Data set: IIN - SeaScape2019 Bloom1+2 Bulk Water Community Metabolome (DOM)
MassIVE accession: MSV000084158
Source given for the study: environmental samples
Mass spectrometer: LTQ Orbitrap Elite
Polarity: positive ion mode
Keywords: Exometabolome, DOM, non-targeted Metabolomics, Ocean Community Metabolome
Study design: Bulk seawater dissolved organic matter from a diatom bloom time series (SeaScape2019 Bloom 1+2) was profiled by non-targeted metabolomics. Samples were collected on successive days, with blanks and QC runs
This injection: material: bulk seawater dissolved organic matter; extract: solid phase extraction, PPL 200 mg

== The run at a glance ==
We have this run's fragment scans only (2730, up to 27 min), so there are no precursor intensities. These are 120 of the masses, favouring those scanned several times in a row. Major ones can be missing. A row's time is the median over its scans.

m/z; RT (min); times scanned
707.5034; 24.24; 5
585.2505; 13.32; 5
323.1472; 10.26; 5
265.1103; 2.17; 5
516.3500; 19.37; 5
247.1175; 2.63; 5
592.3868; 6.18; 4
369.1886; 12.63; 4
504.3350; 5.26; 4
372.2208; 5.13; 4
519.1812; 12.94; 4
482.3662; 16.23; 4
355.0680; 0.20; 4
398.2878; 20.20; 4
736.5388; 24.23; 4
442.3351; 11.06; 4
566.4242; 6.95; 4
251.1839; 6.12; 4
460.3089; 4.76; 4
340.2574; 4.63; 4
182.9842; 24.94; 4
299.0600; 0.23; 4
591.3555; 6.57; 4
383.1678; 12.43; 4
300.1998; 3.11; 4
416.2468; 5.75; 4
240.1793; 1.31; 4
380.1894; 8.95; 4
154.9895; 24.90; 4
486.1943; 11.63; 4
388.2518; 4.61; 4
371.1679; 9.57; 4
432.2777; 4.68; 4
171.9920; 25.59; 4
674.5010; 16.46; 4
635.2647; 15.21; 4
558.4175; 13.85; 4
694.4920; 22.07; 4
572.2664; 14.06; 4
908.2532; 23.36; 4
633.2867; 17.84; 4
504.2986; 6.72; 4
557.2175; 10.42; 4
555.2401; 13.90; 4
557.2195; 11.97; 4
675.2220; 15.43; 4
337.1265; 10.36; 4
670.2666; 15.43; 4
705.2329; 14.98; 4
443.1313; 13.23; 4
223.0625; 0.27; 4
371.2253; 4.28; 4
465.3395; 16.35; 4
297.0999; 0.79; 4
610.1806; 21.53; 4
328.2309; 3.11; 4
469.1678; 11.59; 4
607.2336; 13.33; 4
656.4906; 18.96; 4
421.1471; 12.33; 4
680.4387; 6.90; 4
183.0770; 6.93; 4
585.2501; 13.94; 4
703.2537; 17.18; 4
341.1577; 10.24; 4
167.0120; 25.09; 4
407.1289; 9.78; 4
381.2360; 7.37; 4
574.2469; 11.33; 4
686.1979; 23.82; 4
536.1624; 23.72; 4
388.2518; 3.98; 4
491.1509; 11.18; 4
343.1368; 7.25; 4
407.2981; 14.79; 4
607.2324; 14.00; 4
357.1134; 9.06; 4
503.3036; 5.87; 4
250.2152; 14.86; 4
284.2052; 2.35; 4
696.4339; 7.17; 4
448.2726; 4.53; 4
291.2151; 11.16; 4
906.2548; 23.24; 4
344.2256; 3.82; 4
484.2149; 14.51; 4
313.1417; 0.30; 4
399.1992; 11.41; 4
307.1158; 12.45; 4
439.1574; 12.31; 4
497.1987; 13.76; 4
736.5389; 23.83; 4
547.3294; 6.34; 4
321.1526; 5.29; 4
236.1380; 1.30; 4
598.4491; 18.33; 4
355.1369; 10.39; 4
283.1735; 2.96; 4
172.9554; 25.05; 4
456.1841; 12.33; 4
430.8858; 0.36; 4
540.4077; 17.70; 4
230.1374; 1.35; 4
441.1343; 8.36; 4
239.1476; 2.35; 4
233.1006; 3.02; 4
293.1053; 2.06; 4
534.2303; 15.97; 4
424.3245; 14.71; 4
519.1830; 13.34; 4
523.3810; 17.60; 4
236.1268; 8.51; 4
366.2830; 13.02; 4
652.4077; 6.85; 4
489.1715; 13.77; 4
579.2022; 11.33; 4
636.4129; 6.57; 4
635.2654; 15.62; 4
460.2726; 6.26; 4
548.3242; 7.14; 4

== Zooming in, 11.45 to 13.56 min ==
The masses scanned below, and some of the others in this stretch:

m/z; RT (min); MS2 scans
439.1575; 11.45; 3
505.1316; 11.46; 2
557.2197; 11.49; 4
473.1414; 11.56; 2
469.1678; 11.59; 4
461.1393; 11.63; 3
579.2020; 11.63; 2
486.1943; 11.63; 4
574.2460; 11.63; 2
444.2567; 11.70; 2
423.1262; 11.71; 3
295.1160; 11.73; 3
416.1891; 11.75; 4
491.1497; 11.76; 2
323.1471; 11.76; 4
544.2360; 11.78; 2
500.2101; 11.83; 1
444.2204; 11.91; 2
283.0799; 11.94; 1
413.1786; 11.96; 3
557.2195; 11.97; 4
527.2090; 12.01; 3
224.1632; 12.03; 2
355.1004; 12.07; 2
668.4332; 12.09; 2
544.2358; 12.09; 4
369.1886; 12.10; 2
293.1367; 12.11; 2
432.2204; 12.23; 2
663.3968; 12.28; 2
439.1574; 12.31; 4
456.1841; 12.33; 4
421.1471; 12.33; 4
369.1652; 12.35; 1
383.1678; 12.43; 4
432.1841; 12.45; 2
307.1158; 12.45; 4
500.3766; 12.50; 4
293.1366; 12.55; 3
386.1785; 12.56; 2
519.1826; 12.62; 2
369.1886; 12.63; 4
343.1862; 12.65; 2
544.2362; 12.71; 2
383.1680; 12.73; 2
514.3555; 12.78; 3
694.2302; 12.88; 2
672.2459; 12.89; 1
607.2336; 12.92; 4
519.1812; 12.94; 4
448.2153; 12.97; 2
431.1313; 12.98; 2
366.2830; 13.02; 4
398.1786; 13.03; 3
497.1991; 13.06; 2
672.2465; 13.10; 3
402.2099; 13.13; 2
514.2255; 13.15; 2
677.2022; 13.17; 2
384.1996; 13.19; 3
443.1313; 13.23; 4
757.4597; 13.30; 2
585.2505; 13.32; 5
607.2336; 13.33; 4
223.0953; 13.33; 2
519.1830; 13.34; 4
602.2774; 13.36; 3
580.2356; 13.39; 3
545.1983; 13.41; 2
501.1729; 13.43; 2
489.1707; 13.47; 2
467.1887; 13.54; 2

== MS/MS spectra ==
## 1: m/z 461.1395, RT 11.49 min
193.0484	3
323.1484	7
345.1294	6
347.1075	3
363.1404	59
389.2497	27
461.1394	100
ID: Ion C21H26NaO10+, likely [M+Na]+ of C21H26O10; structure open.
Peaks: 193.0484: C10H9O4+; 323.1484: C17H23O6+ (loss of C4H3NaO4); 345.1294: C17H22NaO6+ (loss of C4H4O4); 363.1404: C17H24NaO7+ (loss of C4H2O3); 461.1394: C21H26NaO10+ precursor

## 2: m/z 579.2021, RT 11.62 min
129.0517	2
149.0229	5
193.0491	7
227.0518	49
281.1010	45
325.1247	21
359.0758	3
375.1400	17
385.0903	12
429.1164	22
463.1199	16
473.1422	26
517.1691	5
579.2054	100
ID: Ion C26H36NaO13+, likely [M+Na]+ of C26H36O13; structure open. A better scan would help confirm this.
Peaks: 129.0517: C4H10NaO3+; 149.0229: C8H5O3+; 193.0491: C10H9O4+; 227.0518: C8H12NaO6+; 281.1010: C14H17O6+; 325.1247: C14H22NaO7+; 375.1400: C18H24NaO7+; 463.1199: C20H24NaO11+ (loss of C6H12O2); 473.1422: C24H25O10+; 579.2054: C26H36NaO13+ precursor

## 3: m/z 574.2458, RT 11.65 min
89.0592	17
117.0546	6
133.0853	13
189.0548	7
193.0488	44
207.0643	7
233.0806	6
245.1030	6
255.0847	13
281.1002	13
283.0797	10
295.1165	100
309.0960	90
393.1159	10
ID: Appears at about the same time as scan 2, and together they fit one molecule, C26H36O13, as [M+Na]+ there and [M+NH4]+ here. So this ion is probably C26H40NO13+.
Peaks: 89.0592: C4H9O2+; 117.0546: C5H9O3+; 133.0853: C6H13O3+; 189.0548: C11H9O3+; 193.0488: C10H9O4+; 207.0643: C11H11O4+; 233.0806: C13H13O4+; 255.0847: C12H15O6+; 281.1002: C14H17O6+; 283.0797: C13H15O7+; 295.1165: C15H19O6+; 309.0960: C15H17O7+

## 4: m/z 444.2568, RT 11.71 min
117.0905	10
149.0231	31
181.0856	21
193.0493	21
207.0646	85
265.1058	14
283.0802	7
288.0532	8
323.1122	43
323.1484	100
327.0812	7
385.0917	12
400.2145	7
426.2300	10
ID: The ion is C22H38NO8+. A better scan would help confirm this.

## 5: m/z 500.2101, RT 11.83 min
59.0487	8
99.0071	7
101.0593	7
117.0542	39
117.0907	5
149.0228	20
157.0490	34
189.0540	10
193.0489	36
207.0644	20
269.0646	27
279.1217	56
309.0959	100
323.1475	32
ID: Ion C23H34NO11+, likely [M+NH4]+ of C23H30O11; structure open.
Peaks: 59.0487: C3H7O+; 99.0071: C4H3O3+; 101.0593: C5H9O2+; 117.0542: C5H9O3+; 117.0907: C6H13O2+; 149.0228: C8H5O3+; 157.0490: C7H9O4+; 189.0540: C11H9O3+; 193.0489: C10H9O4+; 207.0644: C11H11O4+; 269.0646: C12H13O7+; 279.1217: C15H19O5+; 309.0959: C15H17O7+ (loss of C8H17NO4); 323.1475: C17H23O6+ (loss of C6H11NO5)

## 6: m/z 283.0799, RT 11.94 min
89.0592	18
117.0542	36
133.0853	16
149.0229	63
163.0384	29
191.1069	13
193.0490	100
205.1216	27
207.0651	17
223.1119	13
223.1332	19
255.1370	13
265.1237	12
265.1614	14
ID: Ion C13H15O7+, likely [M+H]+ of C13H14O7; structure open.
Peaks: 89.0592: C4H9O2+ (loss of C9H6O5); 117.0542: C5H9O3+ (loss of C8H6O4); 149.0229: C8H5O3+ (loss of C5H10O4); 163.0384: C9H7O3+ (loss of C4H8O4); 193.0490: C10H9O4+ (loss of C3H6O3); 207.0651: C11H11O4+ (loss of C2H4O3)

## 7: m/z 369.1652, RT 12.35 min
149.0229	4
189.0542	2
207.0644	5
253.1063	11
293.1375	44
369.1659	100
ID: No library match. Ranked ion formulas (unconfirmed): C20H26NaO5+ 0.21.

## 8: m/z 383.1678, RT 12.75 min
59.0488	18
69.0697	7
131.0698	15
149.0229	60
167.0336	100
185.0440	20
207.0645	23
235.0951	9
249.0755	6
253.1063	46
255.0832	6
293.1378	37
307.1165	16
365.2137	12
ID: Ion C19H27O8+, likely [M+H]+ of C19H26O8; structure open.
Peaks: 59.0488: C3H7O+; 69.0697: C5H9+; 131.0698: C6H11O3+; 149.0229: C8H5O3+; 167.0336: C8H7O4+; 185.0440: C8H9O5+ (loss of C11H18O3); 207.0645: C11H11O4+ (loss of C8H16O4); 235.0951: C13H15O4+ (loss of C6H12O4); 249.0755: C13H13O5+ (loss of C6H14O3); 253.1063: C13H17O5+ (loss of C6H10O3); 293.1378: C16H21O5+ (loss of C3H6O3); 307.1165: C16H19O6+ (loss of C3H8O2)

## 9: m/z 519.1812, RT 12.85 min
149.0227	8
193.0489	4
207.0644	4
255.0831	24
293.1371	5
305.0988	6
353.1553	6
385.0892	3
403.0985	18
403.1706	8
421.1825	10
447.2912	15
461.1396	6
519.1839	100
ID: Ion C24H32NaO11+, likely [M+Na]+ of C24H32O11; structure open. Class: Carboxylic acids and derivatives. A better scan would help confirm this.
Peaks: 149.0227: C8H5O3+; 193.0489: C10H9O4+; 207.0644: C11H11O4+; 255.0831: C10H16NaO6+; 293.1371: C16H21O5+; 305.0988: C14H18NaO6+; 353.1553: C16H26NaO7+ (loss of C8H6O4); 403.0985: C18H20NaO9+ (loss of C6H12O2); 403.1706: C20H28NaO7+ (loss of C4H4O4); 421.1825: C20H30NaO8+ (loss of C4H2O3); 461.1396: C21H26NaO10+ (loss of C3H6O); 519.1839: C24H32NaO11+ precursor

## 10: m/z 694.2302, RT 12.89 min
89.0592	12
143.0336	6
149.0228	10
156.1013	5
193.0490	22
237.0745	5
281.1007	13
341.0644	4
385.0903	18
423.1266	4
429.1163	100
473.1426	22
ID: Ion C32H40NO16+, likely [M+NH4]+ of C32H36O16; structure open. Class: Carboxylic acids and derivatives.
Peaks: 89.0592: C4H9O2+; 143.0336: C6H7O4+; 149.0228: C8H5O3+; 156.1013: C8H14NO2+; 193.0490: C10H9O4+; 237.0745: C12H13O5+; 281.1007: C14H17O6+; 341.0644: C18H13O7+; 385.0903: C20H17O8+; 423.1266: C20H23O10+; 429.1163: C22H21O9+; 473.1426: C24H25O10+

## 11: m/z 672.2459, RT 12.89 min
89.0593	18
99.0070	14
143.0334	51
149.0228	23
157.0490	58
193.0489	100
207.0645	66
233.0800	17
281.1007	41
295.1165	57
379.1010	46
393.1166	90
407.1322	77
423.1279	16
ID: Ion C30H42NO16+, likely [M+NH4]+ of C30H38O16; structure open.
Peaks: 89.0593: C4H9O2+; 99.0070: C4H3O3+; 143.0334: C6H7O4+; 149.0228: C8H5O3+; 157.0490: C7H9O4+; 193.0489: C10H9O4+; 207.0645: C11H11O4+; 233.0800: C13H13O4+; 281.1007: C14H17O6+; 295.1165: C15H19O6+; 379.1010: C18H19O9+; 393.1166: C19H21O9+; 407.1322: C20H23O9+; 423.1279: C20H23O10+

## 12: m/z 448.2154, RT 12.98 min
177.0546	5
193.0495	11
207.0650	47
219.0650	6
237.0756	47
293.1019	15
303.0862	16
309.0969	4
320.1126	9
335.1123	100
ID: Ion formula probably C20H34NO10+.

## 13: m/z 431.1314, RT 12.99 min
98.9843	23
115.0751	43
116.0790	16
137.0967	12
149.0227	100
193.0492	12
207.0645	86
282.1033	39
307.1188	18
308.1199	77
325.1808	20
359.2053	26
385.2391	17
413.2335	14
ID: Ion formula probably C22H23O9+.
Peaks: 115.0751: C6H11O2+; 149.0227: C8H5O3+; 193.0492: C10H9O4+; 207.0645: C11H11O4+; 282.1033: C21H14O+•

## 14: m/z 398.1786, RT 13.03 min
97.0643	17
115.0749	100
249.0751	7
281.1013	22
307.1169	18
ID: Ion C19H28NO8+, likely [M+NH4]+ of C19H24O8; structure open.
Peaks: 97.0643: C6H9O+; 115.0749: C6H11O2+; 249.0751: C13H13O5+ (loss of C6H15NO3); 281.1013: C14H17O6+ (loss of C5H11NO2); 307.1169: C16H19O6+ (loss of C3H9NO2)

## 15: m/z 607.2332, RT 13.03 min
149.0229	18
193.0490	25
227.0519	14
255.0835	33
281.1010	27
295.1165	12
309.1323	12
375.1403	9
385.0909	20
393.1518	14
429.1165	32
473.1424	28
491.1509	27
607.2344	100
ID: Ion C28H40NaO13+, likely [M+Na]+ of C28H40O13; structure open.
Peaks: 149.0229: C8H5O3+; 193.0490: C10H9O4+; 227.0519: C8H12NaO6+; 255.0835: C10H16NaO6+; 281.1010: C14H17O6+; 295.1165: C15H19O6+; 309.1323: C16H21O6+; 375.1403: C18H24NaO7+; 393.1518: C20H25O8+; 491.1509: C22H28NaO11+ (loss of C6H12O2); 607.2344: C28H40NaO13+ precursor

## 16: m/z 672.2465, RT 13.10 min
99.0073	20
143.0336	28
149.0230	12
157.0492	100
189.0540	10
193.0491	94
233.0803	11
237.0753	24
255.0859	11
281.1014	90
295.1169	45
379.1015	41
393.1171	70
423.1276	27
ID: Ion C30H42NO16+, likely [M+NH4]+ of C30H38O16; structure open.
Peaks: 99.0073: C4H3O3+; 143.0336: C6H7O4+; 149.0230: C8H5O3+; 157.0492: C7H9O4+; 189.0540: C11H9O3+; 193.0491: C10H9O4+; 233.0803: C13H13O4+; 237.0753: C12H13O5+; 255.0859: C12H15O6+; 281.1014: C14H17O6+; 295.1169: C15H19O6+; 379.1015: C18H19O9+; 393.1171: C19H21O9+; 423.1276: C20H23O10+

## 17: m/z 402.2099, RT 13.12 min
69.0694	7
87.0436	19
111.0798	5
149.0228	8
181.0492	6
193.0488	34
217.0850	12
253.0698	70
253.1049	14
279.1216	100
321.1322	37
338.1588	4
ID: Ion formula probably C19H32NO8+. Much of the strong signal is not assigned to this ion.

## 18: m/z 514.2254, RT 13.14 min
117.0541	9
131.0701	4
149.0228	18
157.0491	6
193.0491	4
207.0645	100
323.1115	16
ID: Ion C24H36NO11+, likely [M+NH4]+ of C24H32O11; structure open.
Peaks: 117.0541: C5H9O3+; 131.0701: C6H11O3+; 149.0228: C8H5O3+; 157.0491: C7H9O4+; 193.0491: C10H9O4+; 207.0645: C11H11O4+; 323.1115: C16H19O7+ (loss of C8H17NO4)

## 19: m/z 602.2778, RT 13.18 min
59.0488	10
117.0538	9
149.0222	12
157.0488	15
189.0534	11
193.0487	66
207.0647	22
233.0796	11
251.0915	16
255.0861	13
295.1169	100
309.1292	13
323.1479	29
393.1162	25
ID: Ion C28H44NO13+, likely [M+NH4]+ of C28H40O13; structure open.
Peaks: 59.0488: C3H7O+; 117.0538: C5H9O3+; 149.0222: C8H5O3+; 157.0488: C7H9O4+; 189.0534: C11H9O3+; 193.0487: C10H9O4+; 207.0647: C11H11O4+; 233.0796: C13H13O4+; 255.0861: C12H15O6+; 295.1169: C15H19O6+; 323.1479: C17H23O6+

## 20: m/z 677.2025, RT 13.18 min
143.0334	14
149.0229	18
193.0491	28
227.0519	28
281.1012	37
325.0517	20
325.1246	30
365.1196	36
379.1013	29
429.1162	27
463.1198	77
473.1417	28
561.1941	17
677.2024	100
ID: Comes out with scan 16, and together they fit one molecule, C30H38O16, as [M+NH4]+ there and [M+Na]+ here. That would make the ion C30H38NaO16+.
Peaks: 143.0334: C6H7O4+; 149.0229: C8H5O3+; 193.0491: C10H9O4+; 227.0519: C8H12NaO6+; 281.1012: C14H17O6+; 325.0517: C12H14NaO9+; 325.1246: C14H22NaO7+; 365.1196: C16H22NaO8+; 379.1013: C18H19O9+; 429.1162: C22H21O9+; 463.1198: C20H24NaO11+; 473.1417: C24H25O10+; 561.1941: C28H33O12+ (loss of C2H5NaO4); 677.2024: C30H38NaO16+ precursor

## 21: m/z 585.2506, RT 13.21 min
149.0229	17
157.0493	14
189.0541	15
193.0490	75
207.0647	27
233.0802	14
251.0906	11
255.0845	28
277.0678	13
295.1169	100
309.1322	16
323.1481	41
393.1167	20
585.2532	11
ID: Appears at about the same time as scan 19, and together they fit one molecule, C28H40O13, as [M+NH4]+ there and [M+H]+ here. The ion is then C28H41O13+.
Peaks: 149.0229: C8H5O3+; 157.0493: C7H9O4+; 189.0541: C11H9O3+; 193.0490: C10H9O4+; 207.0647: C11H11O4+; 233.0802: C13H13O4+; 251.0906: C13H15O5+; 255.0845: C12H15O6+; 295.1169: C15H19O6+; 309.1322: C16H21O6+; 323.1481: C17H23O6+; 393.1167: C19H21O9+ (loss of C9H20O4); 585.2532: C28H41O13+ precursor

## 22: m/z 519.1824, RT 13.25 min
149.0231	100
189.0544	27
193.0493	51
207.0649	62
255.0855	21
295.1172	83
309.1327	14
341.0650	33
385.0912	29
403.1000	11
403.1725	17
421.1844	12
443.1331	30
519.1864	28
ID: Ion formula probably C26H31O11+.
Peaks: 149.0231: C8H5O3+; 189.0544: C11H9O3+; 193.0493: C10H9O4+; 207.0649: C11H11O4+; 255.0855: C12H15O6+; 295.1172: C15H19O6+; 309.1327: C16H21O6+; 341.0650: C18H13O7+ (loss of C8H18O4); 385.0912: C20H17O8+ (loss of C6H14O3); 403.1000: C20H19O9+ (loss of C6H12O2); 403.1725: C22H27O7+ (loss of C4H4O4); 421.1844: C22H29O8+ (loss of C4H2O3); 443.1331: C23H23O9+ (loss of C3H8O2); 519.1864: C26H31O11+ precursor

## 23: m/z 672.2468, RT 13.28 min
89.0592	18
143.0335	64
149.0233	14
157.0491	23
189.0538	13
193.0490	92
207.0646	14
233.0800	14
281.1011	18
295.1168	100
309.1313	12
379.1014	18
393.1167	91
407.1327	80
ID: Ion C30H42NO16+, likely [M+NH4]+ of C30H38O16; structure open.
Peaks: 89.0592: C4H9O2+; 143.0335: C6H7O4+; 149.0233: C8H5O3+; 157.0491: C7H9O4+; 189.0538: C11H9O3+; 193.0490: C10H9O4+; 207.0646: C11H11O4+; 233.0800: C13H13O4+; 281.1011: C14H17O6+; 295.1168: C15H19O6+; 309.1313: C16H21O6+; 379.1014: C18H19O9+; 393.1167: C19H21O9+; 407.1327: C20H23O9+

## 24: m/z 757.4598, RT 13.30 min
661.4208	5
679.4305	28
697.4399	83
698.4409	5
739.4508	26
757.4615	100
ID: Ion C42H65N2O10+, likely [M+H]+ of C42H64N2O10; structure open.
Peaks: 679.4305: C40H59N2O7+ (loss of C2H6O3); 697.4399: C40H61N2O8+ (loss of C2H4O2); 739.4508: C42H63N2O9+ (loss of H2O); 757.4615: C42H65N2O10+ precursor
Possible structures for C42H64N2O10 [M+H]+ (probability): CNCCNCC1(O)C2OC(=O)C=C2C2C(CC3(O)C2(C)CCC2C3(O)CC3CC(C(C)C4CCCC4)CCC4C(O)CCC2(C=O)C34OC(C)=O)C1O (in silico) 0.05; CNCCNCC1(O)C2OC(=O)C=C2C2C(CC3(OC(C)=O)C2(C)CCC2C3(O)CC3CC(C(C)C4CCCC4)CCC4C(O)CCC2(C=O)C34O)C1O (in silico) 0.03; CNCCNCC1(O)C2OC(=O)C=C2C2C(CC3(O)C2(C)CCC2C3(O)CC3CC(C(C)C4CCCC4)CCC4C(OC(C)=O)CCC2(C=O)C34O)C1O (in silico) 0.03; something else 0.89

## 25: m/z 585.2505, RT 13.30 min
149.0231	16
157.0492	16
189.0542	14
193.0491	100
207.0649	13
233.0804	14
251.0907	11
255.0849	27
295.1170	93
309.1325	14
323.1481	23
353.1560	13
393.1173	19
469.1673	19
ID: Comes out with scan 19, and together they fit one molecule, C28H40O13, as [M+NH4]+ there and [M+H]+ here. The ion is then C28H41O13+.
Peaks: 149.0231: C8H5O3+; 157.0492: C7H9O4+; 189.0542: C11H9O3+; 193.0491: C10H9O4+; 207.0649: C11H11O4+; 233.0804: C13H13O4+; 251.0907: C13H15O5+; 255.0849: C12H15O6+; 295.1170: C15H19O6+; 309.1325: C16H21O6+; 323.1481: C17H23O6+; 393.1173: C19H21O9+ (loss of C9H20O4); 469.1673: C22H29O11+ (loss of C6H12O2)

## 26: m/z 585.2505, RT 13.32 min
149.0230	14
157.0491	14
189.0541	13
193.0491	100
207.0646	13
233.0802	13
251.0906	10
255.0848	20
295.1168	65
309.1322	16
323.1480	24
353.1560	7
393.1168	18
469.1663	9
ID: Comes out with scan 19, and together they fit one molecule, C28H40O13, as [M+NH4]+ there and [M+H]+ here. So this ion is probably C28H41O13+.
Peaks: 149.0230: C8H5O3+; 157.0491: C7H9O4+; 189.0541: C11H9O3+; 193.0491: C10H9O4+; 207.0646: C11H11O4+; 233.0802: C13H13O4+; 251.0906: C13H15O5+; 255.0848: C12H15O6+; 295.1168: C15H19O6+; 309.1322: C16H21O6+; 323.1480: C17H23O6+; 393.1168: C19H21O9+ (loss of C9H20O4)

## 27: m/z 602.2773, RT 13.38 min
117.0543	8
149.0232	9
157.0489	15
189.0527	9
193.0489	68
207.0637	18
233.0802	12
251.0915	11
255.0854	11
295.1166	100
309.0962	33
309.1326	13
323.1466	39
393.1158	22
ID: Ion C28H44NO13+, likely [M+NH4]+ of C28H40O13; structure open.
Peaks: 117.0543: C5H9O3+; 149.0232: C8H5O3+; 157.0489: C7H9O4+; 193.0489: C10H9O4+; 207.0637: C11H11O4+; 233.0802: C13H13O4+; 255.0854: C12H15O6+; 295.1166: C15H19O6+; 309.0962: C15H17O7+; 309.1326: C16H21O6+

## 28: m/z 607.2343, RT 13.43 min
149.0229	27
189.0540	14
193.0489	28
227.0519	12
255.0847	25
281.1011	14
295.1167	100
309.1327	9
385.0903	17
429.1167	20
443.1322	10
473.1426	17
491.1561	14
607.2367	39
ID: This mass peaks at the same time as that of scan 19, and together they fit one molecule, C28H40O13, as [M+NH4]+ there and [M+Na]+ here. So this ion is probably C28H40NaO13+.
Peaks: 149.0229: C8H5O3+; 189.0540: C11H9O3+; 193.0489: C10H9O4+; 227.0519: C8H12NaO6+; 255.0847: C12H15O6+; 281.1011: C14H17O6+; 295.1167: C15H19O6+; 309.1327: C16H21O6+; 607.2367: C28H40NaO13+ precursor

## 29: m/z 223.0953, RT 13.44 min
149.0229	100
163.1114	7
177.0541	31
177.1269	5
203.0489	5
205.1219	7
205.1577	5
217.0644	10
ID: [M+H]+ of C12H14O4; best candidate, uncertain: Diethyl phthalate, CCOC(=O)c1ccccc1C(=O)OCC.
Peaks: 149.0229: C8H5O3+ (loss of C4H10O); 177.0541: C10H9O3+ (loss of C2H6O)
Possible structures for C12H14O4 [M+H]+ (probability): Diethyl phthalate, CCOC(=O)c1ccccc1C(=O)OCC 0.63; something else 0.37

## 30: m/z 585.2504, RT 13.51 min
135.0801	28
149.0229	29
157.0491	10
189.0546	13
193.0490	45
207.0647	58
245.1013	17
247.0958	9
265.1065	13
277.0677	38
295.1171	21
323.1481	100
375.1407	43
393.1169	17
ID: This mass peaks at the same time as that of scan 19, and together they fit one molecule, C28H40O13, as [M+NH4]+ there and [M+H]+ here. Going by this scan only: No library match. No formula scored well. By mass alone: 157.0491 C7H9O4+, 135.0801 C9H11O+.

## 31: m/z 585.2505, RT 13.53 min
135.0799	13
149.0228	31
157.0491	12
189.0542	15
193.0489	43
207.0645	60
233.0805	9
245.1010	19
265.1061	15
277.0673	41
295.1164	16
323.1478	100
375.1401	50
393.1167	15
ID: This mass peaks at the same time as that of scan 19, and the two masses fit one molecule, C28H40O13, as [M+NH4]+ there and [M+H]+ here. That would make the ion C28H41O13+.
Peaks: 135.0799: C9H11O+; 149.0228: C8H5O3+; 157.0491: C7H9O4+; 189.0542: C11H9O3+; 193.0489: C10H9O4+; 207.0645: C11H11O4+; 233.0805: C13H13O4+; 245.1010: C11H17O6+; 265.1061: C14H17O5+; 295.1164: C15H19O6+; 323.1478: C17H23O6+; 393.1167: C19H21O9+ (loss of C9H20O4)

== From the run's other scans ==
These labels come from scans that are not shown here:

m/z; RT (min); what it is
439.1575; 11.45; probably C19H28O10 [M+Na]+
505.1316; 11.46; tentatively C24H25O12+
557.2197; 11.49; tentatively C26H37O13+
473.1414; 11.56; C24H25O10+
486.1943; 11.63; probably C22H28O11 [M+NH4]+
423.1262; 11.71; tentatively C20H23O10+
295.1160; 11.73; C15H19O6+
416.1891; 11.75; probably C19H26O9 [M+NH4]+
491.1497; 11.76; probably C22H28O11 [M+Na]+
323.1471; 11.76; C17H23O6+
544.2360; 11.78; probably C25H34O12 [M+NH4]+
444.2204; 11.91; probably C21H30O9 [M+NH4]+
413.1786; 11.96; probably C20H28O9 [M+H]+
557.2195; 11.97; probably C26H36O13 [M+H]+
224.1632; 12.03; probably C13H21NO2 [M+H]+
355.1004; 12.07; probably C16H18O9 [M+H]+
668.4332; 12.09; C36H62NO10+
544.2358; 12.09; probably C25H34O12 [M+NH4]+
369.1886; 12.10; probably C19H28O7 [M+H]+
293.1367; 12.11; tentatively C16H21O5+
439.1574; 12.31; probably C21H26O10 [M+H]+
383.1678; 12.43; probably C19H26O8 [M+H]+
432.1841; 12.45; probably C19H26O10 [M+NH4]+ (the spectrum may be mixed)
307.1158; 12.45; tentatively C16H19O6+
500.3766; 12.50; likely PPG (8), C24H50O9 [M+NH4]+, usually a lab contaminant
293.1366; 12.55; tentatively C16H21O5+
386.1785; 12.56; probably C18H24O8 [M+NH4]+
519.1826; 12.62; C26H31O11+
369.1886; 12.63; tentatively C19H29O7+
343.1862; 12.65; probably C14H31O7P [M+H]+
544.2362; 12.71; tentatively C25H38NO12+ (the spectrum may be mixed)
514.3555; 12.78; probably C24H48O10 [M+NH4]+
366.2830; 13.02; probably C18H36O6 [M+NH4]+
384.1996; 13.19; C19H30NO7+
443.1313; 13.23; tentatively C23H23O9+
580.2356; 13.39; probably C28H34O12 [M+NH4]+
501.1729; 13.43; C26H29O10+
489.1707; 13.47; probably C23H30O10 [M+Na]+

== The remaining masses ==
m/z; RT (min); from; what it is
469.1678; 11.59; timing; probably [M+H]+ of the molecule that gives 486.1943 (C22H28O11)
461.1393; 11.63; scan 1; probably C21H26O10 [M+Na]+
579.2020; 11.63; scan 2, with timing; probably [M+Na]+ of the molecule that gives 574.2460 (C26H36O13)
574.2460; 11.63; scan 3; probably C26H36O13 [M+NH4]+
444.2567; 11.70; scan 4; probably C22H38NO8+
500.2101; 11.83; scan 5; probably C23H30O11 [M+NH4]+
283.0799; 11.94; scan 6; probably C13H14O7 [M+H]+
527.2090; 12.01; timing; probably [M+H]+ of the molecule that gives 544.2358 (C25H34O12)
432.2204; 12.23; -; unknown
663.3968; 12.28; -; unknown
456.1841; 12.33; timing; probably [M+NH4]+ of the molecule that gives 439.1574 (C21H26O10)
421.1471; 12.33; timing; probably [M+H-H2O]+ of the molecule that gives 439.1574 (C21H26O10)
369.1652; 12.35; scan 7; unknown
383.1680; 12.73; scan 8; probably C19H26O8 [M+H]+
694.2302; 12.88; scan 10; probably C32H36O16 [M+NH4]+
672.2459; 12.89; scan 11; probably C30H38O16 [M+NH4]+
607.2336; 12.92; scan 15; probably C28H40O13 [M+Na]+
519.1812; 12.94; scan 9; probably C24H32O11 [M+Na]+
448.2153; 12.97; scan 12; tentatively C20H34NO10+
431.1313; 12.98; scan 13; tentatively C22H23O9+
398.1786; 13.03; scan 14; probably C19H24O8 [M+NH4]+
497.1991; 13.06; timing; probably [M+H]+ of the molecule that gives 514.2255 (C24H32O11)
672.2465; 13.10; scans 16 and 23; probably C30H38O16 [M+NH4]+
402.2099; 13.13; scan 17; tentatively C19H32NO8+ (the spectrum may be mixed)
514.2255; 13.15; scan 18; probably C24H32O11 [M+NH4]+
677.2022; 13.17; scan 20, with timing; probably [M+Na]+ of the molecule that gives 672.2465 (C30H38O16)
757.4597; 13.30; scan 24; probably C42H64N2O10 [M+H]+
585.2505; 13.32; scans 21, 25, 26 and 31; probably C28H40O13 [M+H]+
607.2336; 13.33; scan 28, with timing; probably [M+Na]+ of the molecule that gives 585.2505 (C28H40O13)
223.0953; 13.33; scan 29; tentatively Diethyl phthalate, C12H14O4 [M+H]+, usually a lab contaminant
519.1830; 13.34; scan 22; tentatively C26H31O11+
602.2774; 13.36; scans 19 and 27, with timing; probably [M+NH4]+ of the molecule that gives 585.2505 (C28H40O13)
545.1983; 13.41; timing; probably [M+H-H2O]+ of the molecule that gives 580.2356 (C28H34O12)
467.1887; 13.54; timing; probably [M+H]+ of the molecule that gives 489.1707 (C23H30O10)

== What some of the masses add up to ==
- At 11.63 min, 2 masses probably come from one molecule, C22H28O11: 486.1943 [M+NH4]+ and 469.1678 [M+H]+.
- At 11.63 min, 2 masses probably come from one molecule, C26H36O13: 574.2460 [M+NH4]+ and 579.2020 [M+Na]+.
- At 12.09 min, 2 masses probably come from one molecule, C25H34O12: 544.2358 [M+NH4]+ and 527.2090 [M+H]+.
- At 12.31 min, 3 masses probably come from one molecule, C21H26O10: 439.1574 [M+H]+, 456.1841 [M+NH4]+ and 421.1471 [M+H-H2O]+.
- At 13.10 min, 2 masses probably come from one molecule, C30H38O16: 672.2465 [M+NH4]+ and 677.2022 [M+Na]+.
- At 13.15 min, 2 masses probably come from one molecule, C24H32O11: 514.2255 [M+NH4]+ and 497.1991 [M+H]+.
- At 13.32 min, 3 masses probably come from one molecule, C28H40O13: 585.2505 [M+H]+, 607.2336 [M+Na]+ and 602.2774 [M+NH4]+.
- At 13.39 min, 2 masses probably come from one molecule, C28H34O12: 580.2356 [M+NH4]+ and 545.1983 [M+H-H2O]+.
- At 13.47 min, 2 masses probably come from one molecule, C23H30O10: 489.1707 [M+Na]+ and 467.1887 [M+H]+.